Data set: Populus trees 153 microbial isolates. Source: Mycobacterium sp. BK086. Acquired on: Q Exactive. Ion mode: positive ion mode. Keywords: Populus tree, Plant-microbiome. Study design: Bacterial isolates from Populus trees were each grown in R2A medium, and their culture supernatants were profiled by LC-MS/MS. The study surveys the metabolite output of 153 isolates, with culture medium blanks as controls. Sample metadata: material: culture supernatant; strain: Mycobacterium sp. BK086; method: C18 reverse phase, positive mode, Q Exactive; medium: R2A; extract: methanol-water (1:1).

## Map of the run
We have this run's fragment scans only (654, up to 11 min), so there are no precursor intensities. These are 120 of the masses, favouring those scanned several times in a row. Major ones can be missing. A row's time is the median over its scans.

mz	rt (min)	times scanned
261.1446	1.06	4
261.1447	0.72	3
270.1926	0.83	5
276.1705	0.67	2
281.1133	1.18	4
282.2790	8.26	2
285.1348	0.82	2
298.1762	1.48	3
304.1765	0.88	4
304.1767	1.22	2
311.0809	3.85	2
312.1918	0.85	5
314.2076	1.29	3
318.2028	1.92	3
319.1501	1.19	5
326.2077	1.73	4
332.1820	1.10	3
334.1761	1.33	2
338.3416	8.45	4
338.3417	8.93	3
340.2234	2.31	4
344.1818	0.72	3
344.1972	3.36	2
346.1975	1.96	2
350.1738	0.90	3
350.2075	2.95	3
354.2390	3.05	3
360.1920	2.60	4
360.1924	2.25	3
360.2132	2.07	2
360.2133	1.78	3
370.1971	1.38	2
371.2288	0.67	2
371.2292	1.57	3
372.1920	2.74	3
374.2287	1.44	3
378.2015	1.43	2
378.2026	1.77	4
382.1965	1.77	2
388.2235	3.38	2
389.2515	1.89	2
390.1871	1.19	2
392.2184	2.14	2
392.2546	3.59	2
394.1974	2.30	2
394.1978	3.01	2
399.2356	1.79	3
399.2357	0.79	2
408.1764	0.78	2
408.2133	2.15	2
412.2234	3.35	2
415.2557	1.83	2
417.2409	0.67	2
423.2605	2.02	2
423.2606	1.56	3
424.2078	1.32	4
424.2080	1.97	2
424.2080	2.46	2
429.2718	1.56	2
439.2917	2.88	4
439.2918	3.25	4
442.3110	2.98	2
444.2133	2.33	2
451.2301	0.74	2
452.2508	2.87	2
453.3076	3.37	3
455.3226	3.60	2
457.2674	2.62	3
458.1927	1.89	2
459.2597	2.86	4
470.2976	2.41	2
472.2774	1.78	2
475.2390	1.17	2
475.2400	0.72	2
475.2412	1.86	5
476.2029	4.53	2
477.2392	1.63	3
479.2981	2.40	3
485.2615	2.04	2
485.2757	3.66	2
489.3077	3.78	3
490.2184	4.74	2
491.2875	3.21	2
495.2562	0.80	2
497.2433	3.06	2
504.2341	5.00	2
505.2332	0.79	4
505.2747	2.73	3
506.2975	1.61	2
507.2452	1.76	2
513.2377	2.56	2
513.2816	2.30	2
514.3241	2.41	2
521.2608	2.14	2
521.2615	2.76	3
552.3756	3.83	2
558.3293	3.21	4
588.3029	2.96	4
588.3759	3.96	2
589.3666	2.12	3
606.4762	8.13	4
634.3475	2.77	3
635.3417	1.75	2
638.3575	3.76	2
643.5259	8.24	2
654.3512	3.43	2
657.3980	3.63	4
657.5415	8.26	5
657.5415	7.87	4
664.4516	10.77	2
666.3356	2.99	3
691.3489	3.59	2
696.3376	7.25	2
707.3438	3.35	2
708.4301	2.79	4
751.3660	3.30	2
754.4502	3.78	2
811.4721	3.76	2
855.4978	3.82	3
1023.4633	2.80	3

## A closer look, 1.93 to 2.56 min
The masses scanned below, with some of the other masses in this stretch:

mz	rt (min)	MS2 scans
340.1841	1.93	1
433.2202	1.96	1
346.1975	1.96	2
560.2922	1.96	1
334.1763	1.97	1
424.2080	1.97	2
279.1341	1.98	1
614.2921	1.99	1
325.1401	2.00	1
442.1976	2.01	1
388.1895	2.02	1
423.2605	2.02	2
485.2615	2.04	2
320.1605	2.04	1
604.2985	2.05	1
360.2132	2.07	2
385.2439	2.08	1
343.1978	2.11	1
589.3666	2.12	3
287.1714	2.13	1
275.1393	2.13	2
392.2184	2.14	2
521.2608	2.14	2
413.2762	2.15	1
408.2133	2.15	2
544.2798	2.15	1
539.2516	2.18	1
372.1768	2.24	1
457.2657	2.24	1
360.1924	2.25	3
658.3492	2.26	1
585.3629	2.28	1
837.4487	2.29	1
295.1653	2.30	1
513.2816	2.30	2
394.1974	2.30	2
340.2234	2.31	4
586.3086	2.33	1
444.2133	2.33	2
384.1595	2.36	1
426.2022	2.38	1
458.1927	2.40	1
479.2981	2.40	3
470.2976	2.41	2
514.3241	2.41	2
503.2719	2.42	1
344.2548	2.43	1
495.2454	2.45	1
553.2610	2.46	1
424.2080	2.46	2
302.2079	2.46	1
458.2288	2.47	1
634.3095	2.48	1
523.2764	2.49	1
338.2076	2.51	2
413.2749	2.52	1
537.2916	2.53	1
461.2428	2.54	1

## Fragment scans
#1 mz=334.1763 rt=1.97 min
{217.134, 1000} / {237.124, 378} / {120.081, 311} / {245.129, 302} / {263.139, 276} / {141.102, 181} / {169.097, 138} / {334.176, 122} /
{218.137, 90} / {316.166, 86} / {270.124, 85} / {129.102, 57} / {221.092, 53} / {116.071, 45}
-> Tentatively Pro-Phe-Ala, CC(NC(=O)C(Cc1ccccc1)NC(=O)C1CCCN1)C(=O)O or a related isomer (C17H23N3O4, [M+H]+). (p = 0.52). Likely class: Polypeptides.
Peaks: 116.071 C5H10NO2+; 141.102 C7H13N2O+ loss of C10H11NO3; 169.097 C8H13N2O2+ loss of C9H11NO2; 217.134 C13H17N2O+ loss of C4H7NO3; 221.092 C11H13N2O3+ loss of C6H11NO; 237.124 C12H17N2O3+ loss of C5H7NO; 245.129 C14H17N2O2+ loss of C3H7NO2; 263.139 C14H19N2O3+ loss of C3H5NO; 270.124 C15H16N3O2+; 316.166 C17H22N3O3+ loss of H2O; 334.176 C17H24N3O4+ precursor
Chance of each structure for C17H23N3O4 [M+H]+: Pro-Phe-Ala, CC(NC(=O)C(Cc1ccccc1)NC(=O)C1CCCN1)C(=O)O (37%); something else (63%)

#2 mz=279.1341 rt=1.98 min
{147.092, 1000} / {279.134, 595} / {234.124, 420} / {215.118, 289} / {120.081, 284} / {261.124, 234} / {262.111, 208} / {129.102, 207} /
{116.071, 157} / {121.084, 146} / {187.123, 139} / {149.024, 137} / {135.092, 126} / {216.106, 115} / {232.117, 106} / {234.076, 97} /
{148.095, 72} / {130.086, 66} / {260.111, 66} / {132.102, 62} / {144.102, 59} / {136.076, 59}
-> Likely formula C14H18N2O4 ([M+H]+, ion C14H19N2O4+). (p = 0.85).
Peaks: 116.071 C5H10NO2+ loss of C9H9NO2; 130.086 C6H12NO2+ loss of C8H7NO2; 132.102 C6H14NO2+ loss of C8H5NO2; 135.092 C8H11N2+ loss of C6H8O4; 136.076 C8H10NO+ loss of C6H9NO3; 144.102 C7H14NO2+ loss of C7H5NO2; 147.092 C9H11N2+ loss of C5H8O4; 149.024 C8H5O3+ loss of C6H14N2O; 187.123 C12H15N2+ loss of C2H4O4; 215.118 C13H15N2O+ loss of CH2O2 + H2O; 234.076 C12H12NO4+ loss of C2H7N; 261.124 C14H17N2O3+ loss of H2O; 279.134 C14H19N2O4+ precursor
Chance of each structure for C14H18N2O4 [M+H]+: alpha-ribazole, Cc1cc2ncn(C3OC(CO)C(O)C3O)c2cc1C (46%); something else (54%)

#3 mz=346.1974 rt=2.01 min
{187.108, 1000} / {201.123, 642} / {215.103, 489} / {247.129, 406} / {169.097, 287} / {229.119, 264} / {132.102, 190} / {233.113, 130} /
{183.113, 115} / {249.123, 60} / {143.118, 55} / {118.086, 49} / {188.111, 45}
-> Tentatively Ile-Asp-Val, CCC(C)C(N)C(=O)NC(CC(=O)O)C(=O)NC(C(=O)O)C(C)C or a related isomer (C15H27N3O6, [M+H]+). (p = 0.51). Likely class: Polypeptides.
Peaks: 118.086 C5H12NO2+; 132.102 C6H14NO2+; 143.118 C7H15N2O+; 169.097 C8H13N2O2+ loss of C7H15NO4; 183.113 C9H15N2O2+ loss of C6H13NO4; 187.108 C8H15N2O3+ loss of C7H13NO3; 201.123 C9H17N2O3+ loss of C6H11NO3; 215.103 C9H15N2O4+ loss of C6H13NO2; 229.119 C10H17N2O4+ loss of C5H11NO2; 233.113 C9H17N2O5+ loss of C6H11NO; 247.129 C10H19N2O5+ loss of C5H9NO; 249.123 C13H17N2O3+

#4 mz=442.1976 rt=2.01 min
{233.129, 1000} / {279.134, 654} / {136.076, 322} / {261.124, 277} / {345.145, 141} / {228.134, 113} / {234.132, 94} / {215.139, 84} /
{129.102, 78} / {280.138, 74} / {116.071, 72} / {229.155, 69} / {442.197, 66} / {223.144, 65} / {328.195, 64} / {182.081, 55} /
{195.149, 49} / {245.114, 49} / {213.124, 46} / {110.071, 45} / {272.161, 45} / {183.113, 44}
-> Tentatively Pro-Tyr-Tyr, O=C(O)C(Cc1ccc(O)cc1)NC(=O)C(Cc1ccc(O)cc1)NC(=O)C1CCCN1 or a related isomer (C23H27N3O6, [M+H]+). (p = 0.52). Likely class: Polypeptides.
Peaks: 110.071 C5H8N3+; 116.071 C5H10NO2+; 136.076 C8H10NO+; 182.081 C9H12NO3+; 183.113 C9H15N2O2+; 195.149 C11H19N2O+; 213.124 C10H17N2O3+; 215.139 C10H19N2O3+; 223.144 C12H19N2O2+; 228.134 C10H18N3O3+; 229.155 C11H21N2O3+; 233.129 C13H17N2O2+; 245.114 C10H17N2O5+ loss of C13H11NO; 261.124 C14H17N2O3+ loss of C9H11NO3; 272.161 C12H22N3O4+ loss of C11H6O2; 279.134 C14H19N2O4+ loss of C9H9NO2; 345.145 C18H21N2O5+ loss of C5H7NO; 442.197 C23H28N3O6+ precursor
Chance of each structure for C23H27N3O6 [M+H]+: Pro-Tyr-Tyr, O=C(O)C(Cc1ccc(O)cc1)NC(=O)C(Cc1ccc(O)cc1)NC(=O)C1CCCN1 (38%); something else (62%)

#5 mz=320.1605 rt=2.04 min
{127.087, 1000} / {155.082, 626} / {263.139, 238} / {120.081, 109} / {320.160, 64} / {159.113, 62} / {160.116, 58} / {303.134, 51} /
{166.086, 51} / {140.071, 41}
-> Likely Gly-Pro-Phe, NCC(=O)N1CCCC1C(=O)NC(Cc1ccccc1)C(=O)O or a close isomer (C16H21N3O4, [M+H]+). (p = 0.73). Likely class: Polypeptides.
Peaks: 127.087 C6H11N2O+ loss of C10H11NO3; 140.071 C7H10NO2+ loss of C9H12N2O2; 155.082 C7H11N2O2+ loss of C9H11NO2; 159.113 C7H15N2O2+ loss of C9H7NO2; 166.086 C9H12NO2+ loss of C7H10N2O2; 263.139 C14H19N2O3+ loss of C2H3NO; 303.134 C16H19N2O4+ loss of NH3; 320.160 C16H22N3O4+ precursor

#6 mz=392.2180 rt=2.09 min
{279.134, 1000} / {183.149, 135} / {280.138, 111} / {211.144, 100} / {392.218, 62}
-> Tentatively Ile-Pro-Tyr, CCC(C)C(N)C(=O)N1CCCC1C(=O)NC(Cc1ccc(O)cc1)C(=O)O or a related isomer (C20H29N3O5, [M+H]+). (p = 0.52). Likely class: Carboxylic acids and derivatives.
Peaks: 183.149 C10H19N2O+; 211.144 C11H19N2O2+ loss of C9H11NO3; 279.134 C14H19N2O4+ loss of C6H11NO; 392.218 C20H30N3O5+ precursor
Chance of each structure for C20H29N3O5 [M+H]+: Ile-Pro-Tyr, CCC(C)C(N)C(=O)N1CCCC1C(=O)NC(Cc1ccc(O)cc1)C(=O)O (16%); Leu-Pro-Tyr, CC(C)CC(N)C(=O)N1CCCC1C(=O)NC(Cc1ccc(O)cc1)C(=O)O (11%); something else (73%)

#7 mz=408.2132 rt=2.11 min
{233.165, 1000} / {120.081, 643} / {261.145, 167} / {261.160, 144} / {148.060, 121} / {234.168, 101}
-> Tentatively Phe-Leu-Glu, CC(C)CC(NC(=O)C(N)Cc1ccccc1)C(=O)NC(CCC(=O)O)C(=O)O or a related isomer (C20H29N3O6, [M+H]+). (p = 0.53). Likely class: Polypeptides.
Peaks: 148.060 C5H10NO4+; 233.165 C14H21N2O+ loss of C6H9NO5; 261.145 C11H21N2O5+ loss of C9H9NO; 261.160 C15H21N2O2+ loss of C5H9NO4
Chance of each structure for C20H29N3O6 [M+H]+: Phe-Leu-Glu, CC(C)CC(NC(=O)C(N)Cc1ccccc1)C(=O)NC(CCC(=O)O)C(=O)O (16%); Phe-Ile-Glu, CCC(C)C(NC(=O)C(N)Cc1ccccc1)C(=O)NC(CCC(=O)O)C(=O)O (11%); Ile-Phe-Glu, CCC(C)C(N)C(=O)NC(Cc1ccccc1)C(=O)NC(CCC(=O)O)C(=O)O (3%); something else (70%)

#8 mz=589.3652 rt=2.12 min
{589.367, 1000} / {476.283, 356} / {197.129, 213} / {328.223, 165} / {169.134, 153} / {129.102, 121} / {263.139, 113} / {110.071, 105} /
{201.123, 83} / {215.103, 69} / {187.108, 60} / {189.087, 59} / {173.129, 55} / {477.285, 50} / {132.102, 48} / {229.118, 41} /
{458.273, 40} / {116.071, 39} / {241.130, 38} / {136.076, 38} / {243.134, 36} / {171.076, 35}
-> Likely formula C25H48N8O8 ([M+H]+, ion C25H49N8O8+). (p = 0.84).
Peaks: 110.071 C5H8N3+; 116.071 C5H10NO2+; 132.102 C6H14NO2+; 136.076 C8H10NO+; 169.134 C9H17N2O+; 171.076 C7H11N2O3+; 173.129 C8H17N2O2+; 187.108 C8H15N2O3+; 189.087 C7H13N2O4+; 197.129 C10H17N2O2+; 201.123 C9H17N2O3+; 229.118 C10H17N2O4+; 241.130 C10H17N4O3+; 243.134 C11H19N2O4+; 263.139 C14H19N2O3+; 328.223 C16H30N3O4+; 458.273 C19H36N7O6+ loss of C6H13NO2; 476.283 C19H38N7O7+ loss of C6H11NO; 589.367 C25H49N8O8+ precursor

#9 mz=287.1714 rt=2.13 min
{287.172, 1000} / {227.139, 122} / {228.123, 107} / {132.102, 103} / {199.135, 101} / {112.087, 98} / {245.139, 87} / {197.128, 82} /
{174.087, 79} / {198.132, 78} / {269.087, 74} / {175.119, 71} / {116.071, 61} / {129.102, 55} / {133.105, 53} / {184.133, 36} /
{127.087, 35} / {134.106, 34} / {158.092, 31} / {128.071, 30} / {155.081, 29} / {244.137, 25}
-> Likely formula C12H22N4O4 ([M+H]+, ion C12H23N4O4+). (p = 0.91). Likely class: Carboxylic acids and derivatives. This scan alone may not settle the call.
Peaks: 112.087 C5H10N3+ loss of C7H13NO4; 116.071 C5H10NO2+ loss of C7H13N3O2; 127.087 C6H11N2O+ loss of C6H12N2O3; 128.071 C6H10NO2+ loss of C6H13N3O2; 132.102 C6H14NO2+ loss of C6H9N3O2; 155.081 C7H11N2O2+ loss of C5H12N2O2; 158.092 C6H12N3O2+ loss of C6H11NO2; 174.087 C6H12N3O3+ loss of C6H11NO; 175.119 C6H15N4O2+ loss of C6H8O2; 184.133 C10H18NO2+ loss of C2H5N3O2; 197.128 C10H17N2O2+ loss of C2H6N2O2; 227.139 C11H19N2O3+ loss of CH4N2O; 228.123 C11H18NO4+ loss of CH5N3; 287.172 C12H23N4O4+ precursor

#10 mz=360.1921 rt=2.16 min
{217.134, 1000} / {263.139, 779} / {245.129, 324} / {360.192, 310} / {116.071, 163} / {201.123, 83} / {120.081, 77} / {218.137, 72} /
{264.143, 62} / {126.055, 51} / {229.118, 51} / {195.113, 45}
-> Tentatively Pro-Pro-Phe, O=C(O)C(Cc1ccccc1)NC(=O)C1CCCN1C(=O)C1CCCN1 or a related isomer (C19H25N3O4, [M+H]+). (p = 0.55). Likely class: Polypeptides.
Peaks: 116.071 C5H10NO2+; 126.055 C6H8NO2+; 195.113 C10H15N2O2+ loss of C9H11NO2; 201.123 C9H17N2O3+ loss of C10H9NO; 217.134 C13H17N2O+ loss of C6H9NO3; 229.118 C10H17N2O4+ loss of C9H9N; 245.129 C14H17N2O2+ loss of C5H9NO2; 263.139 C14H19N2O3+ loss of C5H7NO; 360.192 C19H26N3O4+ precursor

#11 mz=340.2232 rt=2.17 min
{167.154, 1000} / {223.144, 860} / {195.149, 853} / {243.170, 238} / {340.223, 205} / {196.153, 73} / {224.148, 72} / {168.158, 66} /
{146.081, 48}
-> Best ion formula, uncertain: C17H30N3O4+. (p = 0.78).
Peaks: 146.081 C6H12NO3+ loss of C11H18N2O; 167.154 C10H19N2+ loss of C7H11NO4; 195.149 C11H19N2O+ loss of C6H11NO3; 223.144 C12H19N2O2+ loss of C5H11NO2; 243.170 C12H23N2O3+ loss of C5H7NO; 340.223 C17H30N3O4+ precursor

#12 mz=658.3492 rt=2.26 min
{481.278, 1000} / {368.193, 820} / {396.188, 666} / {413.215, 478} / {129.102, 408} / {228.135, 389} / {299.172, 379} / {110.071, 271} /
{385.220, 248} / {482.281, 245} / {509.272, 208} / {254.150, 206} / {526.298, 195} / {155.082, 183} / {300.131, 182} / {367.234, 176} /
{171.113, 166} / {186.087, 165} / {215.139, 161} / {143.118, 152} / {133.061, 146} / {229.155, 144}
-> Small ions: 171.113 C8H15N2O2+, 155.082 C7H11N2O2+, 143.118 C7H15N2O+, 110.071 C5H8N3+. Often a marker: 110.071 (histidine immonium); isomers are possible.

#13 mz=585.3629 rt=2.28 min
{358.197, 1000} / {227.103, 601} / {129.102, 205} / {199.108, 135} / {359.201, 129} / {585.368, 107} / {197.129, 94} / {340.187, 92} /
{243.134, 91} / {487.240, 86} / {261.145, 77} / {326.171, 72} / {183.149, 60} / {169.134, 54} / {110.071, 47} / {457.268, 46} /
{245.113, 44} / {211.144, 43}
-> Best ion formula, uncertain: C27H49N6O8+. (p = 0.75).
Peaks: 110.071 C5H8N3+; 169.134 C9H17N2O+; 183.149 C10H19N2O+; 197.129 C10H17N2O2+; 199.108 C9H15N2O3+; 211.144 C11H19N2O2+; 227.103 C10H15N2O4+; 243.134 C11H19N2O4+; 245.113 C10H17N2O5+; 261.145 C11H21N2O5+; 326.171 C15H24N3O5+; 340.187 C16H26N3O5+; 358.197 C16H28N3O6+; 585.368 C27H49N6O8+ precursor

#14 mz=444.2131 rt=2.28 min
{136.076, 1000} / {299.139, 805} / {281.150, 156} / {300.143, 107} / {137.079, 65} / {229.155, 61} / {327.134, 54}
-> Tentatively Tyr-Tyr-Val, CC(C)C(NC(=O)C(Cc1ccc(O)cc1)NC(=O)C(N)Cc1ccc(O)cc1)C(=O)O or a related isomer (C23H29N3O6, [M+H]+). (p = 0.57).
Peaks: 136.076 C8H10NO+; 229.155 C11H21N2O3+; 281.150 C14H21N2O4+ loss of C9H9NO2; 299.139 C17H19N2O3+ loss of C6H11NO3; 327.134 C18H19N2O4+ loss of C5H11NO2

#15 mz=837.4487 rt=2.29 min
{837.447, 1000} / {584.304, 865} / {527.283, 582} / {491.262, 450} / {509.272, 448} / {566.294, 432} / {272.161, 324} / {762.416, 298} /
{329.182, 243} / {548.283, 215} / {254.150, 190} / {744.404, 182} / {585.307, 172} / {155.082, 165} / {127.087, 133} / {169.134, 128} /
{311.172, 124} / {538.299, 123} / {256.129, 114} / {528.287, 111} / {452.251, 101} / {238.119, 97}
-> Best ion formula, uncertain: C42H61N8O10+. This ion alone may not settle the call. (p = 0.51).
Peaks: 127.087 C6H11N2O+; 155.082 C7H11N2O2+; 169.134 C9H17N2O+; 238.119 C11H16N3O3+; 254.150 C12H20N3O3+; 256.129 C11H18N3O4+; 272.161 C12H22N3O4+; 509.272 C23H37N6O7+; 527.283 C23H39N6O8+; 538.299 C24H40N7O7+; 548.283 C25H38N7O7+; 566.294 C25H40N7O8+; 584.304 C25H42N7O9+; 744.404 C37H56N6O10+•; 837.447 C42H61N8O10+ precursor

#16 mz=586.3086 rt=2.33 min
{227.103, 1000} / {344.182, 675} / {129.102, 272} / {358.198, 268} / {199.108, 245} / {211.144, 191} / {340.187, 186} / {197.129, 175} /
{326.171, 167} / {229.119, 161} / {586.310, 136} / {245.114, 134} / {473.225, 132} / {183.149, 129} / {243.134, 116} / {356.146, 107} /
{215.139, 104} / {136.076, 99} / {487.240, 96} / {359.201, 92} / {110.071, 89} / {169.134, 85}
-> Likely formula C26H43N5O10 ([M+H]+, ion C26H44N5O10+). (p = 0.87).
Peaks: 110.071 C5H8N3+; 136.076 C8H10NO+; 169.134 C9H17N2O+; 183.149 C10H19N2O+; 197.129 C10H17N2O2+; 199.108 C9H15N2O3+; 211.144 C11H19N2O2+; 215.139 C10H19N2O3+; 227.103 C10H15N2O4+; 229.119 C10H17N2O4+; 243.134 C11H19N2O4+; 245.114 C10H17N2O5+; 326.171 C15H24N3O5+; 340.187 C16H26N3O5+; 344.182 C15H26N3O6+; 356.146 C15H22N3O7+; 358.198 C16H28N3O6+; 473.225 C20H33N4O9+ loss of C6H11NO; 487.240 C21H35N4O9+ loss of C5H9NO; 586.310 C26H44N5O10+ precursor

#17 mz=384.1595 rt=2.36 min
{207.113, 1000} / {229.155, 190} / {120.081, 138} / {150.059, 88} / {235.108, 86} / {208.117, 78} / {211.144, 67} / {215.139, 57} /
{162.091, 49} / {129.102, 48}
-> Likely Ser-Phe-Met, CSCCC(NC(=O)C(Cc1ccccc1)NC(=O)C(N)CO)C(=O)O or a close isomer (C17H25N3O5S, [M+H]+). (p = 0.71). Likely class: Polypeptides.
Peaks: 150.059 C5H12NO2S+; 162.091 C10H12NO+; 207.113 C11H15N2O2+ loss of C6H11NO3S; 211.144 C11H19N2O2+ loss of C6H7NO3S; 215.139 C10H19N2O3+ loss of C7H7NO2S; 229.155 C11H21N2O3+ loss of C6H5NO2S; 235.108 C12H15N2O3+ loss of C5H11NO2S

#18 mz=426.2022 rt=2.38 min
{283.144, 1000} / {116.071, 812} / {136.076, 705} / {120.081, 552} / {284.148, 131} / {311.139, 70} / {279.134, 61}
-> Likely Phe-Tyr-Pro, NC(Cc1ccccc1)C(=O)NC(Cc1ccc(O)cc1)C(=O)N1CCCC1C(=O)O or a close isomer (C23H27N3O5, [M+H]+). (p = 0.74). Likely class: Carboxylic acids and derivatives.
Peaks: 116.071 C5H10NO2+; 136.076 C8H10NO+; 279.134 C14H19N2O4+ loss of C9H9NO; 283.144 C17H19N2O2+ loss of C6H9NO3; 311.139 C18H19N2O3+ loss of C5H9NO2

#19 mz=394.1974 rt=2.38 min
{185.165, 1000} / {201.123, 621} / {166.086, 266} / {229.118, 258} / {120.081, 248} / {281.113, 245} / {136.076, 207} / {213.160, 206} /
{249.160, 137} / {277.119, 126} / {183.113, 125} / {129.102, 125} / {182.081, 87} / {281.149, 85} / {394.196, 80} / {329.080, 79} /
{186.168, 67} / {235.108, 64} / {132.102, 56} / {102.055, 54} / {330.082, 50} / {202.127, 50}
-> Likely Glu-Val-Phe, CC(C)C(NC(=O)C(N)CCC(=O)O)C(=O)NC(Cc1ccccc1)C(=O)O or a close isomer (C19H27N3O6, [M+H]+). (p = 0.71).
Peaks: 102.055 C4H8NO2+; 132.102 C6H14NO2+; 136.076 C8H10NO+; 166.086 C9H12NO2+; 182.081 C9H12NO3+; 183.113 C9H15N2O2+; 185.165 C10H21N2O+; 201.123 C9H17N2O3+ loss of C10H11NO3; 213.160 C11H21N2O2+ loss of C8H7NO4; 229.118 C10H17N2O4+ loss of C9H11NO2; 235.108 C12H15N2O3+ loss of C7H13NO3; 249.160 C14H21N2O2+ loss of C5H7NO4; 277.119 C14H17N2O4+ loss of C5H11NO2; 281.113 C13H17N2O5+ loss of C6H11NO; 281.149 C14H21N2O4+ loss of C5H7NO2; 394.196 C19H28N3O6+ precursor
Chance of each structure for C19H27N3O6 [M+H]+: Glu-Val-Phe, CC(C)C(NC(=O)C(N)CCC(=O)O)C(=O)NC(Cc1ccccc1)C(=O)O (13%); something else (87%)

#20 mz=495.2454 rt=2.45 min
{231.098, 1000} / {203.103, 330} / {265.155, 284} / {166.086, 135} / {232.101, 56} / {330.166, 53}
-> Likely formula C23H34N4O8 ([M+H]+, ion C23H35N4O8+). (p = 1.00).
Peaks: 166.086 C9H12NO2+; 203.103 C8H15N2O4+; 231.098 C9H15N2O5+; 265.155 C14H21N2O3+; 330.166 C14H24N3O6+ loss of C9H11NO2
Chance of each structure for C23H34N4O8 [M+H]+: CC(C)C(NC(=O)C(CCC(=O)O)NC(=O)C(N)C(C)O)C(=O)NC(Cc1ccccc1)C(=O)O (in silico) (17%); something else (83%)

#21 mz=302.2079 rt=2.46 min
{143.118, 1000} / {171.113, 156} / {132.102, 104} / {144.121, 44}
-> Likely formula C14H27N3O4 ([M+H]+, ion C14H28N3O4+). (p = 0.95). Likely class: Polypeptides.
Peaks: 132.102 C6H14NO2+ loss of C8H14N2O2; 143.118 C7H15N2O+ loss of C7H13NO3; 171.113 C8H15N2O2+ loss of C6H13NO2
Chance of each structure for C14H27N3O4 [M+H]+: Val-Ala-Ile, CCC(C)C(NC(=O)C(C)NC(=O)C(N)C(C)C)C(=O)O (12%); Val-Ala-Leu, CC(C)CC(NC(=O)C(C)NC(=O)C(N)C(C)C)C(=O)O (9%); something else (79%)

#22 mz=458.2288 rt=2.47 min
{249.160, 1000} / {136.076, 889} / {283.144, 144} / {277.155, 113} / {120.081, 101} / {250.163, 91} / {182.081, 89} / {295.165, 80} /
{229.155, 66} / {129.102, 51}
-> Likely formula C24H31N3O6 ([M+H]+, ion C24H32N3O6+). (p = 1.00). Likely class: Polypeptides.
Peaks: 136.076 C8H10NO+; 182.081 C9H12NO3+; 229.155 C11H21N2O3+; 249.160 C14H21N2O2+; 277.155 C15H21N2O3+ loss of C9H11NO3; 283.144 C17H19N2O2+ loss of C7H13NO4; 295.165 C15H23N2O4+ loss of C9H9NO2

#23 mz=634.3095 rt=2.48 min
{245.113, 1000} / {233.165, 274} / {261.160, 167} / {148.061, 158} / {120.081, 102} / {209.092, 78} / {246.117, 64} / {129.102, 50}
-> Composition C30H44N5O10+; not identified further. (p = 0.97). Likely class: Polypeptides.
Peaks: 148.061 C5H10NO4+; 209.092 C10H13N2O3+; 233.165 C14H21N2O+; 245.113 C10H17N2O5+; 261.160 C15H21N2O2+

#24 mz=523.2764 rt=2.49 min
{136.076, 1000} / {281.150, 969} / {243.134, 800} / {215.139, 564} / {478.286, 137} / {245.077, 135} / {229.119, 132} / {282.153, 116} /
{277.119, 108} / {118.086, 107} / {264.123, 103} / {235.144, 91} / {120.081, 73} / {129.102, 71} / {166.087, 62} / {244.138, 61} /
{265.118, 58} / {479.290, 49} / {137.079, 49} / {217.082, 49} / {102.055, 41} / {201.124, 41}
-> Likely formula C25H38N4O8 ([M+H]+, ion C25H39N4O8+). (p = 0.96).
Peaks: 102.055 C4H8NO2+; 118.086 C5H12NO2+; 136.076 C8H10NO+; 166.087 C9H12NO2+; 201.124 C9H17N2O3+; 215.139 C10H19N2O3+; 217.082 C8H13N2O5+; 229.119 C10H17N2O4+; 235.144 C13H19N2O2+; 243.134 C11H19N2O4+; 245.077 C9H13N2O6+; 264.123 C14H18NO4+; 265.118 C13H17N2O4+; 277.119 C14H17N2O4+; 281.150 C14H21N2O4+

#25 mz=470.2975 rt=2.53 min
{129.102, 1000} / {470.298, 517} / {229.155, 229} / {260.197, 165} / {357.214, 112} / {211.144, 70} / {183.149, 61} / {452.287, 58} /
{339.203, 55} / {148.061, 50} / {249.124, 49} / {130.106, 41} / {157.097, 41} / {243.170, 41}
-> Composition C22H40N5O6+; not identified further. (p = 0.91).
Peaks: 148.061 C5H10NO4+; 157.097 C7H13N2O2+; 183.149 C10H19N2O+; 211.144 C11H19N2O2+; 229.155 C11H21N2O3+; 243.170 C12H23N2O3+; 249.124 C13H17N2O3+; 260.197 C12H26N3O3+; 339.203 C16H27N4O4+ loss of C6H13NO2; 357.214 C16H29N4O5+ loss of C6H11NO; 452.287 C22H38N5O5+ loss of H2O; 470.298 C22H40N5O6+ precursor

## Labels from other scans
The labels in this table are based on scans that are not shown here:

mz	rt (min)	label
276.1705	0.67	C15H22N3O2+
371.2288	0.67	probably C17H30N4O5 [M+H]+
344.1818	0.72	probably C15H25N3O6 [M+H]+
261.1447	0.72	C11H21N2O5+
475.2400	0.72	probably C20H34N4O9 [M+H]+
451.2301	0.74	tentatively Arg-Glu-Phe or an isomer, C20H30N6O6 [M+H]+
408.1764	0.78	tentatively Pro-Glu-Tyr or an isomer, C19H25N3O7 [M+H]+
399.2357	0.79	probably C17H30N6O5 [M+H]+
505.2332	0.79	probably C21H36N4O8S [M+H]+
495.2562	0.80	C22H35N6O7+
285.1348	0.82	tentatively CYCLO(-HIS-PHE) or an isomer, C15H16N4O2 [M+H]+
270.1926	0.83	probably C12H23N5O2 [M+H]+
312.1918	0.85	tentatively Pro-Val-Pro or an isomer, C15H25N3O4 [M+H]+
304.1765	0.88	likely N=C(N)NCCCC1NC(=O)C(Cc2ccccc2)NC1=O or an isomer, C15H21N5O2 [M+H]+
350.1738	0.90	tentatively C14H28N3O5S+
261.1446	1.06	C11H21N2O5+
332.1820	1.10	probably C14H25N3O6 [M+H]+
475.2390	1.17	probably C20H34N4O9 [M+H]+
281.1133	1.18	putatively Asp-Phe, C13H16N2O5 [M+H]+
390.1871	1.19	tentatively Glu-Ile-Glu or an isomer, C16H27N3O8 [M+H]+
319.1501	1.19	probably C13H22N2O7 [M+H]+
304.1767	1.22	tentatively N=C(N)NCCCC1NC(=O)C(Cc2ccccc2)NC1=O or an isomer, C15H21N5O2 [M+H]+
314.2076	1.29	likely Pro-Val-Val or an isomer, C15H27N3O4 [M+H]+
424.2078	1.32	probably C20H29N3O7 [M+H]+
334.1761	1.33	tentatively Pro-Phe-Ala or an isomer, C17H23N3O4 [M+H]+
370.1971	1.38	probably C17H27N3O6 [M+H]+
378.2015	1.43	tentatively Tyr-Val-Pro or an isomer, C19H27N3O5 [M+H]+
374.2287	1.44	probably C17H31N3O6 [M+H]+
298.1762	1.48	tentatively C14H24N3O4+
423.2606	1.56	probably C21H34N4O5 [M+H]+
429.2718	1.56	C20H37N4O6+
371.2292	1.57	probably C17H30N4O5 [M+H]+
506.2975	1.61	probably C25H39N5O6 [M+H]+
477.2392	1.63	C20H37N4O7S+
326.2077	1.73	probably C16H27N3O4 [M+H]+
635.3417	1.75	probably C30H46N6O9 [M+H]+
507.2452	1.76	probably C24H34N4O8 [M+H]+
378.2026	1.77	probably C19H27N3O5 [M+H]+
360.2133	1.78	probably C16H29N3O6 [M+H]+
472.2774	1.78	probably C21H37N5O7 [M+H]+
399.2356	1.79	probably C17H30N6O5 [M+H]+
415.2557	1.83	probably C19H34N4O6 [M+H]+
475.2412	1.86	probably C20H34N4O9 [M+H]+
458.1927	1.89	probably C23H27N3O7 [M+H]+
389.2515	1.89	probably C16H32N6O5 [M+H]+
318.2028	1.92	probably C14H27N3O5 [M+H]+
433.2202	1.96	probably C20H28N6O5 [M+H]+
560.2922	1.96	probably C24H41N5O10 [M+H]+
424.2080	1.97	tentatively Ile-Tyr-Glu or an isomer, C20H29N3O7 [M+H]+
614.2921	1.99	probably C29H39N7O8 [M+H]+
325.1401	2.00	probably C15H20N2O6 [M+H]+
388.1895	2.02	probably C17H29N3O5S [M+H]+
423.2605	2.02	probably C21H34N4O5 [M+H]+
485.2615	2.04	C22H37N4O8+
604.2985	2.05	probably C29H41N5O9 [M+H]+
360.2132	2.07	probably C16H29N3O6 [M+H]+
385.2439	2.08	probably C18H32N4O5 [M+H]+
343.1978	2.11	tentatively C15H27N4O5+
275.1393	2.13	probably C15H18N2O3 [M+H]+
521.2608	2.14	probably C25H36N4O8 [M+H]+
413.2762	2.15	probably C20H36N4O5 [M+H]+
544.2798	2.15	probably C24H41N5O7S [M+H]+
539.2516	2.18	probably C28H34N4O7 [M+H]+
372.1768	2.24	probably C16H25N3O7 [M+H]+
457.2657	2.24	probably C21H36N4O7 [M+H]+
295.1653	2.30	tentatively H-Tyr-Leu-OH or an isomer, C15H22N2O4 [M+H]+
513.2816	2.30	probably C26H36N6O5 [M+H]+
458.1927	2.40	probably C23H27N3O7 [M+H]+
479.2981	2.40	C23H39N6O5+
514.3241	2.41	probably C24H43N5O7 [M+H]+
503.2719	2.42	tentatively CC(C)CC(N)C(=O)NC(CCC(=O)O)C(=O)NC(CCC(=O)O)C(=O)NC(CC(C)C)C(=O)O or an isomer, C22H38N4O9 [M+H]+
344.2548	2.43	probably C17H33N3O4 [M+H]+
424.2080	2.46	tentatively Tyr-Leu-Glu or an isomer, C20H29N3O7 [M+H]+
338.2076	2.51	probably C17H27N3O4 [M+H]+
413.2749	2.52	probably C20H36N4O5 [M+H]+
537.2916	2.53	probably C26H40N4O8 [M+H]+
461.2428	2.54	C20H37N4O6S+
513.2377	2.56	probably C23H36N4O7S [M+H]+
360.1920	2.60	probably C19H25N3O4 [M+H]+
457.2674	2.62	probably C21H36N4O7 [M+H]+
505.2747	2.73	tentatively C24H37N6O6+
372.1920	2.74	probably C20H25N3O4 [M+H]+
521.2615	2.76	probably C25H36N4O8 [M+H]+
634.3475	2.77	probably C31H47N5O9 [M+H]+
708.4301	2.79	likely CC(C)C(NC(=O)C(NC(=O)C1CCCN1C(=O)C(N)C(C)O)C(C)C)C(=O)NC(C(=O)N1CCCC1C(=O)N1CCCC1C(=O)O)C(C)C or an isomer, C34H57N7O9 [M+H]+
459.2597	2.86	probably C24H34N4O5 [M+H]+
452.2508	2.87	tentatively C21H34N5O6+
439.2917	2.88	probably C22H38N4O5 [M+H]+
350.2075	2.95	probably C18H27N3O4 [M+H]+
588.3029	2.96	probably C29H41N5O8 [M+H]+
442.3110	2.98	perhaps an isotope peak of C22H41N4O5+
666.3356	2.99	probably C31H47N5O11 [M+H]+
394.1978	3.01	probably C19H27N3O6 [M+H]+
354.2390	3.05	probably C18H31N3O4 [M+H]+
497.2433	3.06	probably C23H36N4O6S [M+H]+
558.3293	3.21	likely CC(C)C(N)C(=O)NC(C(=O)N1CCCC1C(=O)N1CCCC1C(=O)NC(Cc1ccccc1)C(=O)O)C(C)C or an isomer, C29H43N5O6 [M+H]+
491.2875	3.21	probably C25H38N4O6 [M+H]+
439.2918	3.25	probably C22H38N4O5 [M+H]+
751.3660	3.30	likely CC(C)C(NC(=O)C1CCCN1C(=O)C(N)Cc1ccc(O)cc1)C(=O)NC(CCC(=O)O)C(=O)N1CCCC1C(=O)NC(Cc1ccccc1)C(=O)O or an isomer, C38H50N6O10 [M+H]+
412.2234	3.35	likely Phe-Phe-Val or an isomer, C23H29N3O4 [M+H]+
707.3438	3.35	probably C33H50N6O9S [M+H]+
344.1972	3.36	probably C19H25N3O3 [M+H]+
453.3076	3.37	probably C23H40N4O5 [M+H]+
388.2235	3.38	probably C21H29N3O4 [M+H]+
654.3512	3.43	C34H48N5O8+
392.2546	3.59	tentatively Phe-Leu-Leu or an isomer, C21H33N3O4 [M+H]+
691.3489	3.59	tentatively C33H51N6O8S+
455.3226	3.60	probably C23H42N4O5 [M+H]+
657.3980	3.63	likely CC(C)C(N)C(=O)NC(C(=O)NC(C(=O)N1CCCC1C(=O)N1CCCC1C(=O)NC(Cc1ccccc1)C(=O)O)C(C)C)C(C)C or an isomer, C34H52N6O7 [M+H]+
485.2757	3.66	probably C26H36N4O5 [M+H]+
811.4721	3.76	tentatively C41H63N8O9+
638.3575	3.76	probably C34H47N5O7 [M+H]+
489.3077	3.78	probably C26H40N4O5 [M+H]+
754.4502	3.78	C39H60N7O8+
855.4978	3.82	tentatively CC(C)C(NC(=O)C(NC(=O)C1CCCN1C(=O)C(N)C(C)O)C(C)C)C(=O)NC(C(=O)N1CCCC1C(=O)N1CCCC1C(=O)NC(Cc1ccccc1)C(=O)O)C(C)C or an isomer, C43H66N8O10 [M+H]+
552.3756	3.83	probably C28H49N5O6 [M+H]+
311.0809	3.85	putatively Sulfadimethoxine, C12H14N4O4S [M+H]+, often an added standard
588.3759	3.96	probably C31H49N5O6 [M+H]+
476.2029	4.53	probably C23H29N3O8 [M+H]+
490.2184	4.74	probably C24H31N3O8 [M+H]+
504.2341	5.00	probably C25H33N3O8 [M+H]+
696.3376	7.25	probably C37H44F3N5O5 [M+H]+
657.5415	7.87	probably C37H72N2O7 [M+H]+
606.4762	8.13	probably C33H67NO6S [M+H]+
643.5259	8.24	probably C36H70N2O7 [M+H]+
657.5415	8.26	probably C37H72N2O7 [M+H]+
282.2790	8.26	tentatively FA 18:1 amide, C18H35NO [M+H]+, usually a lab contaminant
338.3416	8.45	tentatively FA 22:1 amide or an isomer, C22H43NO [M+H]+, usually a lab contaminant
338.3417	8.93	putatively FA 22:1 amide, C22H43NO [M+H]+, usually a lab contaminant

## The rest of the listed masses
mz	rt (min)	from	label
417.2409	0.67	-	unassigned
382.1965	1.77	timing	probably [M+Na]+ of the molecule that gives 360.2133 (C16H29N3O6)
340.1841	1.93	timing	probably [M+Na]+ of the molecule that gives 318.2028 (C14H27N3O5)
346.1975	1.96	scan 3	tentatively Ile-Asp-Val or an isomer, C15H27N3O6 [M+H]+
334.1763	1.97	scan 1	tentatively Pro-Phe-Ala or an isomer, C17H23N3O4 [M+H]+
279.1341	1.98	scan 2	probably C14H18N2O4 [M+H]+
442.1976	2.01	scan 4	tentatively Pro-Tyr-Tyr or an isomer, C23H27N3O6 [M+H]+
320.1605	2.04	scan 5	likely Gly-Pro-Phe or an isomer, C16H21N3O4 [M+H]+
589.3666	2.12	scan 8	probably C25H48N8O8 [M+H]+
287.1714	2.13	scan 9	probably C12H22N4O4 [M+H]+
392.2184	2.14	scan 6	tentatively Ile-Pro-Tyr or an isomer, C20H29N3O5 [M+H]+
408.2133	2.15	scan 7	tentatively Phe-Leu-Glu or an isomer, C20H29N3O6 [M+H]+
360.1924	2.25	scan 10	tentatively Pro-Pro-Phe or an isomer, C19H25N3O4 [M+H]+
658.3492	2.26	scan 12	unassigned
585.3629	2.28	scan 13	tentatively C27H49N6O8+
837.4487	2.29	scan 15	tentatively C42H61N8O10+
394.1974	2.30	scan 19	likely Glu-Val-Phe or an isomer, C19H27N3O6 [M+H]+
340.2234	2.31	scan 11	tentatively C17H30N3O4+
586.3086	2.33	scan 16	probably C26H43N5O10 [M+H]+
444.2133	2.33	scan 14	tentatively Tyr-Tyr-Val or an isomer, C23H29N3O6 [M+H]+
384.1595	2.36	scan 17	likely Ser-Phe-Met or an isomer, C17H25N3O5S [M+H]+
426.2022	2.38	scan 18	likely Phe-Tyr-Pro or an isomer, C23H27N3O5 [M+H]+
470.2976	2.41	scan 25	C22H40N5O6+
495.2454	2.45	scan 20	probably C23H34N4O8 [M+H]+
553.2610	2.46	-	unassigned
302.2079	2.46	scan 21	probably C14H27N3O4 [M+H]+
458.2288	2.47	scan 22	probably C24H31N3O6 [M+H]+
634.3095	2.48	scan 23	C30H44N5O10+
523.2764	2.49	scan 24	probably C25H38N4O8 [M+H]+
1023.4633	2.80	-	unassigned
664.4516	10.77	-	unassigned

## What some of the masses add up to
- At 1.78 min, 2 masses probably come from one molecule, C16H29N3O6: 360.2133 [M+H]+ and 382.1965 [M+Na]+.
- At 1.92 min, 2 masses probably come from one molecule, C14H27N3O5: 318.2028 [M+H]+ and 340.1841 [M+Na]+.